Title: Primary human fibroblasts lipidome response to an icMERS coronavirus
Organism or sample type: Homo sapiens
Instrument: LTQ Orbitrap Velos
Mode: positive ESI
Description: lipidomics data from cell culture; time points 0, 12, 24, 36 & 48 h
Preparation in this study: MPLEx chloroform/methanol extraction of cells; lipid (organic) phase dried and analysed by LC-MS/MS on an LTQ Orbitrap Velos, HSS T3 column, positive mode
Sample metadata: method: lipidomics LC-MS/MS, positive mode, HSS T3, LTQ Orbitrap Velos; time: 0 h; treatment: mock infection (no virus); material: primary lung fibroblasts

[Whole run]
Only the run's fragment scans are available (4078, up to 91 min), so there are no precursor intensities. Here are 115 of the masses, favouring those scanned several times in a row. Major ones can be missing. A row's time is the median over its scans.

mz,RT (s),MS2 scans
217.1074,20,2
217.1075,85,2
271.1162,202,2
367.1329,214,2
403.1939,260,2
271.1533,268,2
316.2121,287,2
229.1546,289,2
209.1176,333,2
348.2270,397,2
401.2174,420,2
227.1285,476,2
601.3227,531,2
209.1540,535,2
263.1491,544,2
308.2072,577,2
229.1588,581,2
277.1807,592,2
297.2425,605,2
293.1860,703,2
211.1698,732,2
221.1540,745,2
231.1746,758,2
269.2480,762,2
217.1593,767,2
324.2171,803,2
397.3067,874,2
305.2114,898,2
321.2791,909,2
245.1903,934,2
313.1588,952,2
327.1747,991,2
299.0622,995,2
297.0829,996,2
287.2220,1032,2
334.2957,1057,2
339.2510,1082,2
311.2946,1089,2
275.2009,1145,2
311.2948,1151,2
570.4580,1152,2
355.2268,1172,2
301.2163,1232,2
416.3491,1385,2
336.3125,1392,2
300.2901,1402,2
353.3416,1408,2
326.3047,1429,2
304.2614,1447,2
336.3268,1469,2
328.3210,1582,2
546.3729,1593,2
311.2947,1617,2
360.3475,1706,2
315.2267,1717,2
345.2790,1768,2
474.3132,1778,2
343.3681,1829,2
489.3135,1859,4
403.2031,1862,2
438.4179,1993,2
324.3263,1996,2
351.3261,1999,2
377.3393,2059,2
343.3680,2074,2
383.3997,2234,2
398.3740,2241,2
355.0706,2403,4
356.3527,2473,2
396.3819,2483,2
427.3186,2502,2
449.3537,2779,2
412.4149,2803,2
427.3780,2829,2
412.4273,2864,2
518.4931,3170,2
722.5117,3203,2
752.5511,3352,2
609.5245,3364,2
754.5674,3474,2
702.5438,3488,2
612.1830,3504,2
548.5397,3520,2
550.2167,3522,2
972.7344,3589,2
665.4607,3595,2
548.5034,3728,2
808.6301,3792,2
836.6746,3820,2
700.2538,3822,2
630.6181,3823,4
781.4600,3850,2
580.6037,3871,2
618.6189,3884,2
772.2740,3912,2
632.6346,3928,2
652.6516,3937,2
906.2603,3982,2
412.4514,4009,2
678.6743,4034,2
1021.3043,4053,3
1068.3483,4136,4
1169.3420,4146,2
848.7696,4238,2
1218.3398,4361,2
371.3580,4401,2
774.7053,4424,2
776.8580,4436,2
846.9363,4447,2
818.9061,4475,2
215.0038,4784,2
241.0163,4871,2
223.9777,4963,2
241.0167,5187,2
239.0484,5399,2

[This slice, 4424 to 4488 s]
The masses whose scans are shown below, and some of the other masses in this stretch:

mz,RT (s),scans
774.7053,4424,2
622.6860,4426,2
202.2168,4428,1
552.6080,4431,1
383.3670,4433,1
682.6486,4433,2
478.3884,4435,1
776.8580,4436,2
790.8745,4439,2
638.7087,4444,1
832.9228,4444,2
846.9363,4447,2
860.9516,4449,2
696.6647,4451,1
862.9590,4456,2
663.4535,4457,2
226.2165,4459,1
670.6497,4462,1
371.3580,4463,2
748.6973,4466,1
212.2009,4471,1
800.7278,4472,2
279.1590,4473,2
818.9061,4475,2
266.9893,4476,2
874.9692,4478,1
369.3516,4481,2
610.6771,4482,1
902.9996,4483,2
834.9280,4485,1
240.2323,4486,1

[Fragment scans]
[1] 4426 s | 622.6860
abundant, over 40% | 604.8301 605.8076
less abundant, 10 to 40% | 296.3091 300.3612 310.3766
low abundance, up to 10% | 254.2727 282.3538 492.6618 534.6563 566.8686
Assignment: Best ion formula, uncertain: C42H88NO+. This scan alone may not settle the call.

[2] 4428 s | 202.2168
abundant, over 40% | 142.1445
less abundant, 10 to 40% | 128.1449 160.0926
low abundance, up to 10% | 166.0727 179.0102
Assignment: Best ion formula, uncertain: C12H28NO+. Much of the strong signal is not assigned to this ion.

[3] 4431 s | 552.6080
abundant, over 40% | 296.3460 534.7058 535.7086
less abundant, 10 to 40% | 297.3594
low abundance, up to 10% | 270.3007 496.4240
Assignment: Likely inorganic or metal-containing ion. Estimated probability 0.80.

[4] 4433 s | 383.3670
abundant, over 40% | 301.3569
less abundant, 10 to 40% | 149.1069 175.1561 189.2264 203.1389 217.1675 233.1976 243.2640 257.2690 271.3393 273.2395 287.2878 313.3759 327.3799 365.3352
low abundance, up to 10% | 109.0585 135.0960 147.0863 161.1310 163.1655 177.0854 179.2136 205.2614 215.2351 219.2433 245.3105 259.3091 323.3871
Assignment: Ion formula C28H47+; adduct and structure open. This scan alone may not settle the call. Much of the strong signal is not assigned to this ion.

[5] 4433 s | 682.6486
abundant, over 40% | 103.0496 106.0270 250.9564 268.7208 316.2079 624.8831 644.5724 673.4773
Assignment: Best ion formula, uncertain: C46H84NO2+. This scan alone may not settle the call.

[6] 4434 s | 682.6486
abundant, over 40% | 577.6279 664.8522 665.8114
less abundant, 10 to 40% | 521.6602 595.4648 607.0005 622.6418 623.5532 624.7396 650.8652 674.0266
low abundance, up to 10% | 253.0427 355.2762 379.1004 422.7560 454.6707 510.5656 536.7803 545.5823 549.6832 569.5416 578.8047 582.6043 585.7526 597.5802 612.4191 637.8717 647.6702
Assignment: Best ion formula, uncertain: C46H84NO2+. This scan alone may not settle the call.

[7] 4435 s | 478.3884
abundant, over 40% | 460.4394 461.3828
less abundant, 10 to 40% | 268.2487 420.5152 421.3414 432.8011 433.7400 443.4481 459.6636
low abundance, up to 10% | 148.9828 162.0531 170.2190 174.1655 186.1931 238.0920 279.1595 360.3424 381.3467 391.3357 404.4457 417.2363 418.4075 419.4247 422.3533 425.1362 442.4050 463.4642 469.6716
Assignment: Best ion formula, uncertain: C29H52NO4+. This scan alone may not settle the call. Much of the strong signal is not assigned to this ion.

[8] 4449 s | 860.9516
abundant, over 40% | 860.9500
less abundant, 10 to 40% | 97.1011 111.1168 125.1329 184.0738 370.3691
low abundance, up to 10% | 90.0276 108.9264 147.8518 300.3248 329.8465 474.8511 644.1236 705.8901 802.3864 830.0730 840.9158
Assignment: By mass alone: 125.1329 C9H17+, 111.1168 C8H15+, 97.1011 C7H13+.

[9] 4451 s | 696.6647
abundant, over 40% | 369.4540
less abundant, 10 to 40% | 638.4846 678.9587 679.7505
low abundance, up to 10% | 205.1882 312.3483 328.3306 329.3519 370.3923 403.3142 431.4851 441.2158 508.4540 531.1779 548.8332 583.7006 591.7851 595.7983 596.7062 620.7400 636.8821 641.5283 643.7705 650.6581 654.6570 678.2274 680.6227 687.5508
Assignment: Best ion formula, uncertain: C47H86NO2+. This scan alone may not settle the call.

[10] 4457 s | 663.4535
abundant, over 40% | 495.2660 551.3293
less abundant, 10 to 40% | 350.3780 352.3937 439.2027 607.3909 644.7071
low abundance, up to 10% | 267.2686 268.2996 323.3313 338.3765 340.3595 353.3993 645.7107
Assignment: [M+H]+ of C42H63O4P, probably Tris(2,4-di-tert-butylphenyl)phosphate, CC(C)(C)c1ccc(OP(=O)(Oc2ccc(C(C)(C)C)cc2C(C)(C)C)Oc2ccc(C(C)(C)C)cc2C(C)(C)C)c(C(C)(C)C)c1. Estimated probability 0.77. Class: Organic phosphoric acids and derivatives.
Candidates for C42H63O4P [M+H]+, with the chance of each: 0.77 Tris(2,4-di-tert-butylphenyl)phosphate, CC(C)(C)c1ccc(OP(=O)(Oc2ccc(C(C)(C)C)cc2C(C)(C)C)Oc2ccc(C(C)(C)C)cc2C(C)(C)C)c(C(C)(C)C)c1; 0.04 tris(3,5-ditert-butylphenyl) phosphate, CC(C)(C)c1cc(OP(=O)(Oc2cc(C(C)(C)C)cc(C(C)(C)C)c2)Oc2cc(C(C)(C)C)cc(C(C)(C)C)c2)cc(C(C)(C)C)c1; 0.19 not listed
Peaks: 267.2686 C18H35O+; 323.3313 C22H43O+; 439.2027 C26H32O4P+; 495.2660 C30H40O4P+ loss of C12H24; 551.3293 C34H48O4P+ loss of C8H16; 607.3909 C38H56O4P+ loss of C4H8

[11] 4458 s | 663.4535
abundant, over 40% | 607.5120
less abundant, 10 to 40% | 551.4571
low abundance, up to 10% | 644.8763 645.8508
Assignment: Ion formula C42H64O4P+; adduct and structure open. This scan alone may not settle the call. Much of the strong signal is not assigned to this ion.

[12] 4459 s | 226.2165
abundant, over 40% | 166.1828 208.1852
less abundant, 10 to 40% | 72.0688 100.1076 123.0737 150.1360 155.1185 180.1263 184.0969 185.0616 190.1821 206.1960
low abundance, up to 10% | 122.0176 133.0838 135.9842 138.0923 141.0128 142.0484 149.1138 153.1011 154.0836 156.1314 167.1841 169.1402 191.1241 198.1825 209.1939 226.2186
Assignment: Unassigned.

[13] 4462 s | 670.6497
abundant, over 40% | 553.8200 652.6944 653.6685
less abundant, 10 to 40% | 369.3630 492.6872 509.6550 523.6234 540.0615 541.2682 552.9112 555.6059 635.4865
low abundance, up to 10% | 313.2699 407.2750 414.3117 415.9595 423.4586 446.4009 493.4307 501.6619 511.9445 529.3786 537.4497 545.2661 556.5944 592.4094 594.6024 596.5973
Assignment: Best ion formula, uncertain: C45H84NO2+. This scan alone may not settle the call. Much of the strong signal is not assigned to this ion.

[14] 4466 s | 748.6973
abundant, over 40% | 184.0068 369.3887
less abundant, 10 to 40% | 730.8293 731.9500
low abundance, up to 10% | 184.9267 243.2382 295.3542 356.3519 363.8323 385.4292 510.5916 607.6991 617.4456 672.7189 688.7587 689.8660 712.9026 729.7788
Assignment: Best ion formula, uncertain: C51H90NO2+. Much of the strong signal is not assigned to this ion.

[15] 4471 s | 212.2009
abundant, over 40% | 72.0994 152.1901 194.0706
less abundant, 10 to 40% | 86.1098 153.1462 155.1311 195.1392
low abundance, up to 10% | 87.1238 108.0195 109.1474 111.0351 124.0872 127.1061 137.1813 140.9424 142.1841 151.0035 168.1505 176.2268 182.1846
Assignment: Best ion formula, uncertain: C13H26NO+. Much of the strong signal is not assigned to this ion.

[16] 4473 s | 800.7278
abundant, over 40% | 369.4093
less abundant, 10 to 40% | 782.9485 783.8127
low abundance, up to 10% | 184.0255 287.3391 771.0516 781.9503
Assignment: Likely the lipid CE 28:5 (C55H90O2, [M+NH4]+). This scan alone may not settle the call. Estimated probability 0.71.
Peaks: 369.4093 C25H53O+

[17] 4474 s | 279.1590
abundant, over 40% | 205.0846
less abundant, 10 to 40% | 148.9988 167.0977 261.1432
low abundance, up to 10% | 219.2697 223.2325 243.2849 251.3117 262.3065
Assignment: Best ion formula, uncertain: C16H23O4+.

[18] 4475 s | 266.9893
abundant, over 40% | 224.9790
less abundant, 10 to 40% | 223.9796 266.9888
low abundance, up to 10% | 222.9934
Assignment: Likely inorganic or metal-containing ion. Estimated probability 0.80.

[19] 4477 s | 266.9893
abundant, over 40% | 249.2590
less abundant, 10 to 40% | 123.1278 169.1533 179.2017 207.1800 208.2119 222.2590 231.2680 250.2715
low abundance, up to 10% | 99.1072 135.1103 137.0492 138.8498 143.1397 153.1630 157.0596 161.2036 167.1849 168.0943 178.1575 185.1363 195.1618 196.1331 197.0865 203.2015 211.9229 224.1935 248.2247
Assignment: Likely inorganic or metal-containing ion. This scan alone may not settle the call. Estimated probability 0.78.

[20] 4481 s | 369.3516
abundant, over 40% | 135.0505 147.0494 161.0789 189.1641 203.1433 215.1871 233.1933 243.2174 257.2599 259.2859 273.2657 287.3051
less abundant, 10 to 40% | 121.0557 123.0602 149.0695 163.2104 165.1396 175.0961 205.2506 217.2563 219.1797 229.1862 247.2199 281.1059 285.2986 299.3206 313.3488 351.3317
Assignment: Ion formula C27H45+; adduct and structure open. This scan alone may not settle the call. Much of the strong signal is not assigned to this ion.

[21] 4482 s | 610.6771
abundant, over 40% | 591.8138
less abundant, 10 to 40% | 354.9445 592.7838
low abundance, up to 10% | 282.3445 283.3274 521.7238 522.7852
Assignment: Likely inorganic or metal-containing ion. Estimated probability 0.65.

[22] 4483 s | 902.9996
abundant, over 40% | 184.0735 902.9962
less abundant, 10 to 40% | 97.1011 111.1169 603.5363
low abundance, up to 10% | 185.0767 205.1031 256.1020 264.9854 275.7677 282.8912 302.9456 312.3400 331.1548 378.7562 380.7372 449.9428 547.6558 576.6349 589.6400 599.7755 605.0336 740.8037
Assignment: By mass alone: 111.1169 C8H15+, 97.1011 C7H13+.

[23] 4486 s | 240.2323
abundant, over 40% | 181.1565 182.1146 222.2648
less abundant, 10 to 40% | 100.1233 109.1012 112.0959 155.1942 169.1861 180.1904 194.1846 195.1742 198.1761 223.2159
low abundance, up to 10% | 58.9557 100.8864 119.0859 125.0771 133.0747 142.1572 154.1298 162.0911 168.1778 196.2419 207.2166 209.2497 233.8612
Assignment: Best ion formula, uncertain: C15H30NO+. Much of the strong signal is not assigned to this ion.

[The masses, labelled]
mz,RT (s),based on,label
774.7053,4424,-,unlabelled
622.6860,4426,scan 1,tentatively C42H88NO+
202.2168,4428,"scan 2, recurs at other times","tentatively C12H28NO+ (the spectrum may be mixed) (perhaps background, or a peak's tail)"
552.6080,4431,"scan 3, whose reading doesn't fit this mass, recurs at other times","unlabelled (perhaps background, or a peak's tail)"
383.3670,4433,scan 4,probably C28H47+ (the spectrum may be mixed)
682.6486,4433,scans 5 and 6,tentatively C46H84NO2+
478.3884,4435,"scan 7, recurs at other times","tentatively C29H52NO4+ (the spectrum may be mixed) (perhaps background, or a peak's tail)"
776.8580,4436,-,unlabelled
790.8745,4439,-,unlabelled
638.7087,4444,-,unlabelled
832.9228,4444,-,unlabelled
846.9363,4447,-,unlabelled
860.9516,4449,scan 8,unlabelled
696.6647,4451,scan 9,tentatively C47H86NO2+
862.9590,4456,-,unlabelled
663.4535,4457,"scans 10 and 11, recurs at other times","likely Tris(2,4-di-tert-butylphenyl)phosphate, C42H63O4P [M+H]+, usually a lab contaminant (perhaps background, or a peak's tail)"
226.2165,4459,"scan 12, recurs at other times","unlabelled (perhaps background, or a peak's tail)"
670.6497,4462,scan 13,tentatively C45H84NO2+ (the spectrum may be mixed)
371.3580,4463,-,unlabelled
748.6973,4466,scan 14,tentatively C51H90NO2+ (the spectrum may be mixed)
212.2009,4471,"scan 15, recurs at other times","tentatively C13H26NO+ (the spectrum may be mixed) (perhaps background, or a peak's tail)"
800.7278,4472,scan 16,"likely CE 28:5, C55H90O2 [M+NH4]+"
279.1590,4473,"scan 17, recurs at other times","tentatively C16H23O4+ (perhaps background, or a peak's tail)"
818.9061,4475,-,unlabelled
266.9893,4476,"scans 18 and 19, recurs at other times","probably an inorganic or metal-containing ion (perhaps background, or a peak's tail)"
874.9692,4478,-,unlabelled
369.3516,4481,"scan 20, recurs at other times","probably C27H45+ (the spectrum may be mixed) (perhaps background, or a peak's tail)"
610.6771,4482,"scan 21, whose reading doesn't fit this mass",unlabelled
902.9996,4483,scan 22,unlabelled
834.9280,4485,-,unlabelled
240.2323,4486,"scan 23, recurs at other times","tentatively C15H30NO+ (the spectrum may be mixed) (perhaps background, or a peak's tail)"